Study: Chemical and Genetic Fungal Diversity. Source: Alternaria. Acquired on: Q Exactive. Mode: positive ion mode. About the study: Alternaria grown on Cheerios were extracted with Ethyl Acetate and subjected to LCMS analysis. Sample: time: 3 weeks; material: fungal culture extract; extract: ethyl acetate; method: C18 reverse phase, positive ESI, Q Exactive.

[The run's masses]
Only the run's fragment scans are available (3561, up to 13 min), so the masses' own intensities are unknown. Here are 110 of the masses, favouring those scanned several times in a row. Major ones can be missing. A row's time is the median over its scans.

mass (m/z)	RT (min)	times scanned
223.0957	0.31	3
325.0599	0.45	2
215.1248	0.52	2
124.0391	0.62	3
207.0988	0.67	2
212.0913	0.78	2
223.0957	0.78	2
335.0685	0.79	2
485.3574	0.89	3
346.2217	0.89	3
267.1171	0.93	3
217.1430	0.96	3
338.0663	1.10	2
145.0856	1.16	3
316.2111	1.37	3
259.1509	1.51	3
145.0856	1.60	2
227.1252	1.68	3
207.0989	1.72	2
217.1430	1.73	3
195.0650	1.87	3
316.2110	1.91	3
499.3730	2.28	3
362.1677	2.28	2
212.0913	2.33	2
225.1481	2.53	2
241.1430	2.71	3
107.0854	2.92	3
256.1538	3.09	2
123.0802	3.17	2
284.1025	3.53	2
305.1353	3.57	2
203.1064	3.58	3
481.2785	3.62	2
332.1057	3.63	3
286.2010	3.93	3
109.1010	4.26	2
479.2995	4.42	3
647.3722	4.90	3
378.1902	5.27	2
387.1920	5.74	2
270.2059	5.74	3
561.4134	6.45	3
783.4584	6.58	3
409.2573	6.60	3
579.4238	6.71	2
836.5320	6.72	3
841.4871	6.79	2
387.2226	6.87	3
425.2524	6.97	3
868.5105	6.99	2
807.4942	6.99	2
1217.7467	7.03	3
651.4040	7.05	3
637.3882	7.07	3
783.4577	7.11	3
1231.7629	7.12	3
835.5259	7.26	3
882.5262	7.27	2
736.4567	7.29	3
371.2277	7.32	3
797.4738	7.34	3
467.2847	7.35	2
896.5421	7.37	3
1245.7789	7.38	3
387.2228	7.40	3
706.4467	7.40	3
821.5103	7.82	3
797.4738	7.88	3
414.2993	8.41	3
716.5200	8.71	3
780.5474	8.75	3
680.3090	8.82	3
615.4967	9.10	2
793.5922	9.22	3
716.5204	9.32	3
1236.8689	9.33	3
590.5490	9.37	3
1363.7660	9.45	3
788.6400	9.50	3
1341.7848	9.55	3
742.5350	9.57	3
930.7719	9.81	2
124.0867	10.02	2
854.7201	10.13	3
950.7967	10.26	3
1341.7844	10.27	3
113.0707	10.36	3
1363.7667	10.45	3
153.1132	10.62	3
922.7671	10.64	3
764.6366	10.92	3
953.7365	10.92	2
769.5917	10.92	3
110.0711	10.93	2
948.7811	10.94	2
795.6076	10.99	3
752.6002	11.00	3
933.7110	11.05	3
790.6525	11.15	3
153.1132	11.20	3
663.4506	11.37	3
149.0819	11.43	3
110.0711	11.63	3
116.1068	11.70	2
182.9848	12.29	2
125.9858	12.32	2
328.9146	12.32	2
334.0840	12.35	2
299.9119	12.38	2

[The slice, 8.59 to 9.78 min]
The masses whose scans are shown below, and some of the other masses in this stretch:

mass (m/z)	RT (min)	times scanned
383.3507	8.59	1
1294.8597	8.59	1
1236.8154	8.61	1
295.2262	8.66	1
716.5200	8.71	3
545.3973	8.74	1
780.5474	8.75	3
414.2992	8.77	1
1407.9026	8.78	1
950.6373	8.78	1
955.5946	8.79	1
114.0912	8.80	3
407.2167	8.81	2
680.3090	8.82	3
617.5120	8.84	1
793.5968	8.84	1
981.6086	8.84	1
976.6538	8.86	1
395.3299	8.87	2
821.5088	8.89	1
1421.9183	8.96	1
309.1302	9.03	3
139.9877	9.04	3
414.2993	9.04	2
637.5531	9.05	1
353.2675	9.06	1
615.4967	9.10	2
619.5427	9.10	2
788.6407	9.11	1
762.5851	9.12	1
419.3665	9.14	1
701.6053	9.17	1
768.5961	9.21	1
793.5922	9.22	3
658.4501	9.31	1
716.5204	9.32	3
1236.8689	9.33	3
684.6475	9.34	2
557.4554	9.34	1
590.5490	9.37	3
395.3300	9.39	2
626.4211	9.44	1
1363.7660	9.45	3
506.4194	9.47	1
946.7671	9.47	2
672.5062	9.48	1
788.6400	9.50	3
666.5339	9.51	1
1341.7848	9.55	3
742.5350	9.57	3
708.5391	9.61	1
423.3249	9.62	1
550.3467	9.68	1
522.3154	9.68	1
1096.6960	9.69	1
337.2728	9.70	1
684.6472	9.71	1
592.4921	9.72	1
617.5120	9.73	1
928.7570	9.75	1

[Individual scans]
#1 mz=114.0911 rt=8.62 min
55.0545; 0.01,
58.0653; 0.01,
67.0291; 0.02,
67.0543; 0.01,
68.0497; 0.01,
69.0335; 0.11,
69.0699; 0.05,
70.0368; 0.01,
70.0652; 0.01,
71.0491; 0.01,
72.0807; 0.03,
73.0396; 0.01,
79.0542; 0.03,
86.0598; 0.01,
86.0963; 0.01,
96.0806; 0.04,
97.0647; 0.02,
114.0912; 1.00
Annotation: Ion formula C6H12NO+; adduct and structure open. (p = 1.00).
Peaks: 55.0545: C4H7+ loss of C2H5NO; 58.0653: C3H8N+ loss of C3H4O; 67.0543: C5H7+ loss of CH5NO; 68.0497: C4H6N+ loss of C2H6O; 69.0335: C4H5O+ loss of C2H7N; 69.0699: C5H9+ loss of CH3NO; 70.0652: C4H8N+ loss of C2H4O; 71.0491: C4H7O+ loss of C2H5N; 72.0807: C4H10N+ loss of C2H2O; 79.0542: C6H7+ loss of H2O + NH3; 86.0598: C4H8NO+ loss of C2H4; 86.0963: C5H12N+ loss of CO; 96.0806: C6H10N+ loss of H2O; 97.0647: C6H9O+ loss of NH3; 114.0912: precursor

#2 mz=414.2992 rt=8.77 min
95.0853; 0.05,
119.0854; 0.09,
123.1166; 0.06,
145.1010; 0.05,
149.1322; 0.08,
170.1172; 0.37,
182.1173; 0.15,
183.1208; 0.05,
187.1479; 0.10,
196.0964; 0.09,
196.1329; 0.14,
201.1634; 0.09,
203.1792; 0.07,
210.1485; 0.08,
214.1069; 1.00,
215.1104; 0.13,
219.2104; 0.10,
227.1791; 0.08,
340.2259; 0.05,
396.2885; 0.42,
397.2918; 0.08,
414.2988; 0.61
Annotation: C26H40NO3+; most likely C26H39NO3 as [M+H]+. No structure assigned. (p = 0.99).
Candidates for C26H39NO3 [M+H]+, with the chance of each: CC=C(C)C1C=CC2CC(C)CC(C)C2C1C(O)=C1C(=O)C(C(C)CC)N(C)C1=O: 28%; Trichobotrysin E, CC=C(C)C1C(C)=CC2CCCC(C)C2C1C(O)=C1C(=O)C(C(C)CC)N(C)C1=O: 17%; something else: 55%
Peaks: 95.0853: C7H11+; 119.0854: C9H11+; 123.1166: C9H15+; 145.1010: C11H13+; 149.1322: C11H17+; 170.1172: C9H16NO2+; 182.1173: C10H16NO2+; 187.1479: C14H19+; 196.0964: C10H14NO3+; 196.1329: C11H18NO2+; 201.1634: C15H21+; 203.1792: C15H23+; 210.1485: C12H20NO2+; 219.2104: C16H27+ loss of C10H13NO3; 227.1791: C17H23+ loss of C9H17NO3; 340.2259: C22H30NO2+ loss of C4H10O; 396.2885: C26H38NO2+ loss of H2O; 414.2988: precursor

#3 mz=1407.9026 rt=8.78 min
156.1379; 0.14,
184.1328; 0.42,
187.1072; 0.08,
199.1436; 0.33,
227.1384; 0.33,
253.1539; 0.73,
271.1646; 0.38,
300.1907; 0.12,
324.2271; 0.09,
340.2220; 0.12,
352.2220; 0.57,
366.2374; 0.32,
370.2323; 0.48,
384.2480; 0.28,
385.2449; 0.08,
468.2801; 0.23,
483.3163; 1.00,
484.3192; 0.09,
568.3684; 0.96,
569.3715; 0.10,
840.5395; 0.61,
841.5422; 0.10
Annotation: Small ions: 156.1379 C9H18NO+. No formula scored well. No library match.

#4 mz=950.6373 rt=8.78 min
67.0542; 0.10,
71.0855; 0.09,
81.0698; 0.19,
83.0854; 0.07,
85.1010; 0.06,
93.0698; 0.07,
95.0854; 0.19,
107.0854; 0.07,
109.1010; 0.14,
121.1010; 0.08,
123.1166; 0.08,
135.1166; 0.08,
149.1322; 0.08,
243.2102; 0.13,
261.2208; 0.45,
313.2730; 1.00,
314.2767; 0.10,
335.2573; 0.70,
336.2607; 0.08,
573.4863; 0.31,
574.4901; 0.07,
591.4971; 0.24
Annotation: Small ions: 149.1322 C11H17+, 135.1166 C10H15+, 123.1166 C9H15+, 109.1010 C8H13+, 107.0854 C8H11+, 95.0854 C7H11+, 93.0698 C7H9+, 85.1010 C6H13+, 83.0854 C6H11+, 81.0698 C6H9+, 71.0855 C5H11+, 67.0542 C5H7+. No formula scored well. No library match.

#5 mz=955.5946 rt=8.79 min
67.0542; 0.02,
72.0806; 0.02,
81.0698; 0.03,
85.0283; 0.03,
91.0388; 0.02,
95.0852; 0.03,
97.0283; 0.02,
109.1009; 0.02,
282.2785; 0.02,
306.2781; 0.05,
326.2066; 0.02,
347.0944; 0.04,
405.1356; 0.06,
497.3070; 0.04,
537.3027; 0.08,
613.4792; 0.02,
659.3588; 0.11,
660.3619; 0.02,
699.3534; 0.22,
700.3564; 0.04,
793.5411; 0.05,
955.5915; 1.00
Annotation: Mass differences fit C6H10O5 to 793.5411. Small ions: 109.1009 C8H13+, 97.0283 C5H5O2+, 95.0852 C7H11+, 91.0388 C3H7O3+, 85.0283 C4H5O2+, 81.0698 C6H9+, 72.0806 C4H10N+, 67.0542 C5H7+. No formula scored well. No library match.

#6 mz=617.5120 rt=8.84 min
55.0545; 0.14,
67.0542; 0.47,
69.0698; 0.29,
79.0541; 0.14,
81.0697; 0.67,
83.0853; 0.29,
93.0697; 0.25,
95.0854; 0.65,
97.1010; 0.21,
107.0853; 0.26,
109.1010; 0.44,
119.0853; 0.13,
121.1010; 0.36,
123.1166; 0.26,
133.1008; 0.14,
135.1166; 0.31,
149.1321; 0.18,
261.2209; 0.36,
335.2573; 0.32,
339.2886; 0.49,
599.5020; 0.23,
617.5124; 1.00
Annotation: Ion formula probably C39H69O5+. (p = 0.70).
Peaks: 55.0545: C4H7+; 67.0542: C5H7+; 69.0698: C5H9+; 79.0541: C6H7+; 81.0697: C6H9+; 83.0853: C6H11+; 93.0697: C7H9+; 95.0854: C7H11+; 97.1010: C7H13+; 107.0853: C8H11+; 109.1010: C8H13+; 119.0853: C9H11+; 123.1166: C9H15+; 133.1008: C10H13+; 135.1166: C10H15+; 149.1321: C11H17+; 261.2209: C18H29O+; 335.2573: C21H35O3+; 339.2886: C21H39O3+; 599.5020: C39H67O4+ loss of H2O; 617.5124: precursor

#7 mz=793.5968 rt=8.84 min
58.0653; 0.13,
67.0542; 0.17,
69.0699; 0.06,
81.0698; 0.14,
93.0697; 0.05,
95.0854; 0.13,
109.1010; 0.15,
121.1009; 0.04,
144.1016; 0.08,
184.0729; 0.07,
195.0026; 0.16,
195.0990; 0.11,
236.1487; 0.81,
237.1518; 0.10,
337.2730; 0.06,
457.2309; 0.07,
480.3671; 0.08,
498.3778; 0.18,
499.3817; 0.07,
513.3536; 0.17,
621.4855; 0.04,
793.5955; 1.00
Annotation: Ion formula probably C48H82NaO7+. This scan alone may not settle the call.

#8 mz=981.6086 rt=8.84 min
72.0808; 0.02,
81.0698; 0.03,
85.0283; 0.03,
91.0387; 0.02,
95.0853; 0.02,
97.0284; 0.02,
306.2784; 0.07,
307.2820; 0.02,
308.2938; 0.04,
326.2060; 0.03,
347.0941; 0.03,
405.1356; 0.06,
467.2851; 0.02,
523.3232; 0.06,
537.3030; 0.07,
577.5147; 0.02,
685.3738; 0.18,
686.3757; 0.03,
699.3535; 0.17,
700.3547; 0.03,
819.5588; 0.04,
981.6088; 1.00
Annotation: Mass differences fit C6H10O5 to 819.5588. Small ions: 97.0284 C5H5O2+, 95.0853 C7H11+, 91.0387 C3H7O3+, 85.0283 C4H5O2+, 81.0698 C6H9+, 72.0808 C4H10N+. No formula scored well. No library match.

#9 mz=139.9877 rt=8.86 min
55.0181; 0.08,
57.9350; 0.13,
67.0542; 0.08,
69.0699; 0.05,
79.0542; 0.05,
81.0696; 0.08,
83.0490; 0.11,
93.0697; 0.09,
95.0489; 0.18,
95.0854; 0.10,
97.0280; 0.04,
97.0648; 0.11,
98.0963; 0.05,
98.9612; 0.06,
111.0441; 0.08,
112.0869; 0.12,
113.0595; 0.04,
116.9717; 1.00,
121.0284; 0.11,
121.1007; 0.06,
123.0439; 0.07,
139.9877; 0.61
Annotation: Reads as inorganic or metal-containing ion. This scan alone may not settle the call. (p = 0.78)

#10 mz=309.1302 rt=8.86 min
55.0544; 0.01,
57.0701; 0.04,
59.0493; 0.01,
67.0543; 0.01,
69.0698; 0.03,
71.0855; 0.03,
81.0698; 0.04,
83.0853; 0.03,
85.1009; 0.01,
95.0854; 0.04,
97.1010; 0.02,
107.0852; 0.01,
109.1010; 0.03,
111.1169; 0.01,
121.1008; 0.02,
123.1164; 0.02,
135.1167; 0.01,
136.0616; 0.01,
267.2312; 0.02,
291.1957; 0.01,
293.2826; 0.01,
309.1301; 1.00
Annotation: C14H22NaO6+; most likely C14H22O6 as [M+Na]+. No structure assigned. (p = 0.75).
Peaks: 55.0544: C4H7+; 57.0701: C4H9+; 59.0493: C3H7O+; 67.0543: C5H7+; 69.0698: C5H9+; 71.0855: C5H11+; 81.0698: C6H9+; 83.0853: C6H11+; 85.1009: C6H13+; 95.0854: C7H11+; 97.1010: C7H13+; 107.0852: C8H11+; 109.1010: C8H13+; 111.1169: C8H15+ loss of C6H7NaO6; 123.1164: C9H15+ loss of C5H7NaO6; 135.1167: C10H15+ loss of C4H7NaO6; 309.1301: precursor

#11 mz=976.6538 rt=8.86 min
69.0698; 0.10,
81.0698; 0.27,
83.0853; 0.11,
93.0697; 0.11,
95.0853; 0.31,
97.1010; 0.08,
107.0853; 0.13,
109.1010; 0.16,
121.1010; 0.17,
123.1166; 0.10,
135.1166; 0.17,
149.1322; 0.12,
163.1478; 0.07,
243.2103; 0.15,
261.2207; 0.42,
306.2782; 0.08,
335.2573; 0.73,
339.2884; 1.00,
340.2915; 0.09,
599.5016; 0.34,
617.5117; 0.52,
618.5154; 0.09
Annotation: Small ions: 163.1478 C12H19+, 149.1322 C11H17+, 135.1166 C10H15+, 123.1166 C9H15+, 109.1010 C8H13+, 107.0853 C8H11+, 97.1010 C7H13+, 95.0853 C7H11+, 93.0697 C7H9+, 83.0853 C6H11+, 81.0698 C6H9+, 69.0698 C5H9+. No formula scored well. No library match.

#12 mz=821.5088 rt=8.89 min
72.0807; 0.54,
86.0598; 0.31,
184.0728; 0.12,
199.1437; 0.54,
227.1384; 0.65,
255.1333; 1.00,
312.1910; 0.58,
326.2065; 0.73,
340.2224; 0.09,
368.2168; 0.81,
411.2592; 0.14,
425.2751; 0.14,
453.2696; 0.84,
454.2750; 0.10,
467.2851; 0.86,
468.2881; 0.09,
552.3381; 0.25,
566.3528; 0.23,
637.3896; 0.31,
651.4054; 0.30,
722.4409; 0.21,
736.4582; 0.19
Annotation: Ion formula probably C44H79KO9P+. Another ion of the same compound would help confirm this.

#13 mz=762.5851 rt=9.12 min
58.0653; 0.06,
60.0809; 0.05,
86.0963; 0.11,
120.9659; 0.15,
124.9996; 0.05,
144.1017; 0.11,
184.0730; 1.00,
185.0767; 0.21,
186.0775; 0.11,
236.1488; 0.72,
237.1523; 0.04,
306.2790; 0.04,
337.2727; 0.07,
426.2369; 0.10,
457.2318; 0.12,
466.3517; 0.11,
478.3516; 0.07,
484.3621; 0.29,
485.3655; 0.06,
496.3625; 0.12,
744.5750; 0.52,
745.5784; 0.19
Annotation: Mass differences fit H2O to 744.5750. Small ions: 144.1017 C7H14NO2+, 86.0963 C5H12N+, 58.0653 C3H8N+. No formula scored well. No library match.

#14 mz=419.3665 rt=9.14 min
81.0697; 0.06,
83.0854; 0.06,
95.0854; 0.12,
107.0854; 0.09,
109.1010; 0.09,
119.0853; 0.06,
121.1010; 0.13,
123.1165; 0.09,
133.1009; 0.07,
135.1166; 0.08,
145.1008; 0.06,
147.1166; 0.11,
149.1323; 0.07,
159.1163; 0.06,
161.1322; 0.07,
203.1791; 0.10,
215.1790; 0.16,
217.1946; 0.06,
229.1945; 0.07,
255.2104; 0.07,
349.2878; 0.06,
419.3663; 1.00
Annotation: Ion formula probably C31H47+. (p = 0.77).
Peaks: 81.0697: C6H9+; 83.0854: C6H11+; 95.0854: C7H11+; 107.0854: C8H11+; 109.1010: C8H13+; 119.0853: C9H11+; 123.1165: C9H15+; 133.1009: C10H13+; 135.1166: C10H15+; 145.1008: C11H13+; 147.1166: C11H15+; 149.1323: C11H17+; 159.1163: C12H15+; 161.1322: C12H17+; 203.1791: C15H23+; 215.1790: C16H23+; 217.1946: C16H25+; 229.1945: C17H25+ loss of C14H22; 255.2104: C19H27+ loss of C12H20; 349.2878: C26H37+ loss of C5H10; 419.3663: precursor

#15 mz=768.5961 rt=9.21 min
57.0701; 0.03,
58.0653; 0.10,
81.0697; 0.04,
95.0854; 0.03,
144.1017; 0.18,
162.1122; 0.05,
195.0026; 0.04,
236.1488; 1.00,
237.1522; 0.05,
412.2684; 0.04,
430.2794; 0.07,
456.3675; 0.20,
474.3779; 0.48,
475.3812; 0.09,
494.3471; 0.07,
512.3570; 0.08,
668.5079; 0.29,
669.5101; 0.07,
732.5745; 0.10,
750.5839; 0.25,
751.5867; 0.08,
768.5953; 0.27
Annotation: Small ions: 144.1017 C7H14NO2+, 58.0653 C3H8N+. No formula scored well. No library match.

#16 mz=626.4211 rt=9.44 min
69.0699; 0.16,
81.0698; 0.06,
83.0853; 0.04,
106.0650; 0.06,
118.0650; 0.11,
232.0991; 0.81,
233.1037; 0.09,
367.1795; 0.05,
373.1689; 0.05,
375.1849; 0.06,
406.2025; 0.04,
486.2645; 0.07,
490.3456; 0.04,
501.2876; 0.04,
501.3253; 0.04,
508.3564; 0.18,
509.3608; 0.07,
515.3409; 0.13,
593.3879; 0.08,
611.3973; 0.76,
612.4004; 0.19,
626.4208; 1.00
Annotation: Small ions: 118.0650 C8H8N+, 106.0650 C7H8N+, 83.0853 C6H11+, 81.0698 C6H9+, 69.0699 C5H9+. No formula scored well. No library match.

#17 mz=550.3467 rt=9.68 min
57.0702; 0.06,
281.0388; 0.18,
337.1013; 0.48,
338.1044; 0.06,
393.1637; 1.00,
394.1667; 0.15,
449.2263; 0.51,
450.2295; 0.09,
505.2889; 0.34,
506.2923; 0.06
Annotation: Mass differences fit C2H7N to 505.2889. Small ions: 57.0702 C4H9+. Formula candidates: C25H54NNaO8P+ 0.25. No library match.

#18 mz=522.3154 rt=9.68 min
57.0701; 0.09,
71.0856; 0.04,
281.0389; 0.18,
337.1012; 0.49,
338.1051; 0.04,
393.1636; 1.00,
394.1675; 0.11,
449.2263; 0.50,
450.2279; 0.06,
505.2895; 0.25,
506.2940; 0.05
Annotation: Ion formula probably C29H49NO3PS+. Another ion of the same compound would help confirm this. (p = 0.71).
Peaks: 57.0701: C4H9+; 71.0856: C5H11+; 337.1012: C17H22O3PS+ loss of C12H27N; 393.1636: C21H30O3PS+ loss of C8H19N; 449.2263: C25H38O3PS+ loss of C4H11N; 505.2895: C29H46O3PS+ loss of NH3

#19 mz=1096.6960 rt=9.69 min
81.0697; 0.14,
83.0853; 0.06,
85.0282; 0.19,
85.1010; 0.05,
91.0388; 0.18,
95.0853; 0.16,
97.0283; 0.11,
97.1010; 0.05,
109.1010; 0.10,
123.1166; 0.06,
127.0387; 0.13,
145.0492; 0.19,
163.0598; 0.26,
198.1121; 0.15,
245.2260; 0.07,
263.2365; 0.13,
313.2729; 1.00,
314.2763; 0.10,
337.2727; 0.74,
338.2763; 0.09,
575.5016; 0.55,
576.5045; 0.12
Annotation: Small ions: 163.0598 C6H11O5+, 145.0492 C6H9O4+, 127.0387 C6H7O3+, 123.1166 C9H15+, 109.1010 C8H13+, 97.0283 C5H5O2+, 95.0853 C7H11+, 91.0388 C3H7O3+, 85.0282 C4H5O2+, 83.0853 C6H11+, 81.0697 C6H9+. No formula scored well. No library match.

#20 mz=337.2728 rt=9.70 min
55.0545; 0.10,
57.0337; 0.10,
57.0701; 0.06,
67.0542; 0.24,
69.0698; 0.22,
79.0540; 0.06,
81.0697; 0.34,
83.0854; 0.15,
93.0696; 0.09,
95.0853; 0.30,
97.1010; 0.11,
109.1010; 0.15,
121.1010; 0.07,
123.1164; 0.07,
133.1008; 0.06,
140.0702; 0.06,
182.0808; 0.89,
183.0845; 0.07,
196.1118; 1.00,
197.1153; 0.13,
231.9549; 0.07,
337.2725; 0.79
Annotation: Ion formula C21H37O3+; adduct and structure open.

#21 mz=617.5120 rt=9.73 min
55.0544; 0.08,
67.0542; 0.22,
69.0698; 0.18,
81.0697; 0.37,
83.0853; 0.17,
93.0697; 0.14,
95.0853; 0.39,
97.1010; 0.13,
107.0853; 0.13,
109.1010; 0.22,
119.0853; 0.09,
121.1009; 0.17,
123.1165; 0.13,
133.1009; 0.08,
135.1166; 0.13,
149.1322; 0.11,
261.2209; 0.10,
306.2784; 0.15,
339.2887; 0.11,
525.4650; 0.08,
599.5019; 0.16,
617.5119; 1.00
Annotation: Ion formula probably C39H69O5+. (p = 0.70).
Peaks: 55.0544: C4H7+; 67.0542: C5H7+; 69.0698: C5H9+; 81.0697: C6H9+; 83.0853: C6H11+; 93.0697: C7H9+; 95.0853: C7H11+; 97.1010: C7H13+; 107.0853: C8H11+; 109.1010: C8H13+; 119.0853: C9H11+; 123.1165: C9H15+; 133.1009: C10H13+; 135.1166: C10H15+; 149.1322: C11H17+; 261.2209: C18H29O+; 339.2887: C21H39O3+; 525.4650: C36H61O2+ loss of C3H8O3; 599.5019: C39H67O4+ loss of H2O; 617.5119: precursor

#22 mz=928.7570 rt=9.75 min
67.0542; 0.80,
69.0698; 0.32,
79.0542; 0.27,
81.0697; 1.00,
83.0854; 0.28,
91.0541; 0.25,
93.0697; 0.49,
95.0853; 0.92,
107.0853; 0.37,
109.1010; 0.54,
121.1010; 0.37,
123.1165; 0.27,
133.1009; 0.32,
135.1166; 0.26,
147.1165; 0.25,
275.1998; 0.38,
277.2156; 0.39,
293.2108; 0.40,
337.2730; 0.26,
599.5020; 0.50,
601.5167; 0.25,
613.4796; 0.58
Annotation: Ion formula probably C57H102NO8+.
Peaks: 67.0542: C5H7+; 69.0698: C5H9+; 79.0542: C6H7+; 81.0697: C6H9+; 83.0854: C6H11+; 91.0541: C7H7+; 93.0697: C7H9+; 95.0853: C7H11+; 107.0853: C8H11+; 109.1010: C8H13+; 123.1165: C9H15+; 133.1009: C10H13+; 135.1166: C10H15+; 147.1165: C11H15+; 275.1998: C18H27O2+; 277.2156: C18H29O2+; 293.2108: C18H29O3+; 337.2730: C21H37O3+; 599.5020: C39H67O4+; 601.5167: C39H69O4+; 613.4796: C39H65O5+

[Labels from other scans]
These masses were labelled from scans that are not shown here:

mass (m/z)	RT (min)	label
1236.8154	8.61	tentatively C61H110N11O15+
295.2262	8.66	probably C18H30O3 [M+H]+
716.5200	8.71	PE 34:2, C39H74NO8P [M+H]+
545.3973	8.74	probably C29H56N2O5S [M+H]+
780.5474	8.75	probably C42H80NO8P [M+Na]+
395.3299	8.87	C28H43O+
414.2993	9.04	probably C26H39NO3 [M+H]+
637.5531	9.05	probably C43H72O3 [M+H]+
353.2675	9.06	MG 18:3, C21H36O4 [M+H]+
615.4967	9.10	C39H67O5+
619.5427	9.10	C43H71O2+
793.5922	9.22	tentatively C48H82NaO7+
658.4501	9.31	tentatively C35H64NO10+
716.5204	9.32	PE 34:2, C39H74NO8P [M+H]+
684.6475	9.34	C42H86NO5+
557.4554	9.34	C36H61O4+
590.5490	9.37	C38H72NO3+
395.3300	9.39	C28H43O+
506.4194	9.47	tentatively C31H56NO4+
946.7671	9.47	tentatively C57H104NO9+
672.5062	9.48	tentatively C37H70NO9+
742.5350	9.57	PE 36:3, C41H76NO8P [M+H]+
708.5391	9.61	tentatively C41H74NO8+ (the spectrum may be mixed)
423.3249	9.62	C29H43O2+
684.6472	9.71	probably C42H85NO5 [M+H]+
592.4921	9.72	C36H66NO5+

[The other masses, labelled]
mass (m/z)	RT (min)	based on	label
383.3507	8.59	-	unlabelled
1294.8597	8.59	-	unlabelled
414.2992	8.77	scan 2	probably C26H39NO3 [M+H]+
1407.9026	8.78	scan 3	unlabelled
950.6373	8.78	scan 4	unlabelled
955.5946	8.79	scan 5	unlabelled
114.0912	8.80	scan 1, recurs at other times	C6H12NO+ (perhaps background, or a peak's tail)
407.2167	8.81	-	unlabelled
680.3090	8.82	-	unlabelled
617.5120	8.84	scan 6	tentatively C39H69O5+
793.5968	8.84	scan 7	tentatively C48H82NaO7+
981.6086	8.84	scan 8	unlabelled
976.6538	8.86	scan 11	unlabelled
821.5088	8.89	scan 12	tentatively C44H79KO9P+
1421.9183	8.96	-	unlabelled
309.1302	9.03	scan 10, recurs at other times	probably C14H22O6 [M+Na]+ (perhaps background, or a peak's tail)
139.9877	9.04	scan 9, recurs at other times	probably an inorganic or metal-containing ion (perhaps background, or a peak's tail)
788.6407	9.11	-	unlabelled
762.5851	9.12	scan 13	unlabelled
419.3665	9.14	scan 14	tentatively C31H47+
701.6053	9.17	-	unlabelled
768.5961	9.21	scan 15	unlabelled
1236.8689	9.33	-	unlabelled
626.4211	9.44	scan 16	unlabelled
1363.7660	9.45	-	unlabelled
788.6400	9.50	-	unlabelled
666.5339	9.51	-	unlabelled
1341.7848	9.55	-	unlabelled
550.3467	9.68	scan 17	unlabelled
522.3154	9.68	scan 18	tentatively C29H49NO3PS+
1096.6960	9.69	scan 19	unlabelled
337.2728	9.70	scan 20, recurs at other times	probably C21H37O3+ (perhaps background, or a peak's tail)
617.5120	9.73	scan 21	tentatively C39H69O5+
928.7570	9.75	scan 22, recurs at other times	tentatively C57H102NO8+ (perhaps background, or a peak's tail)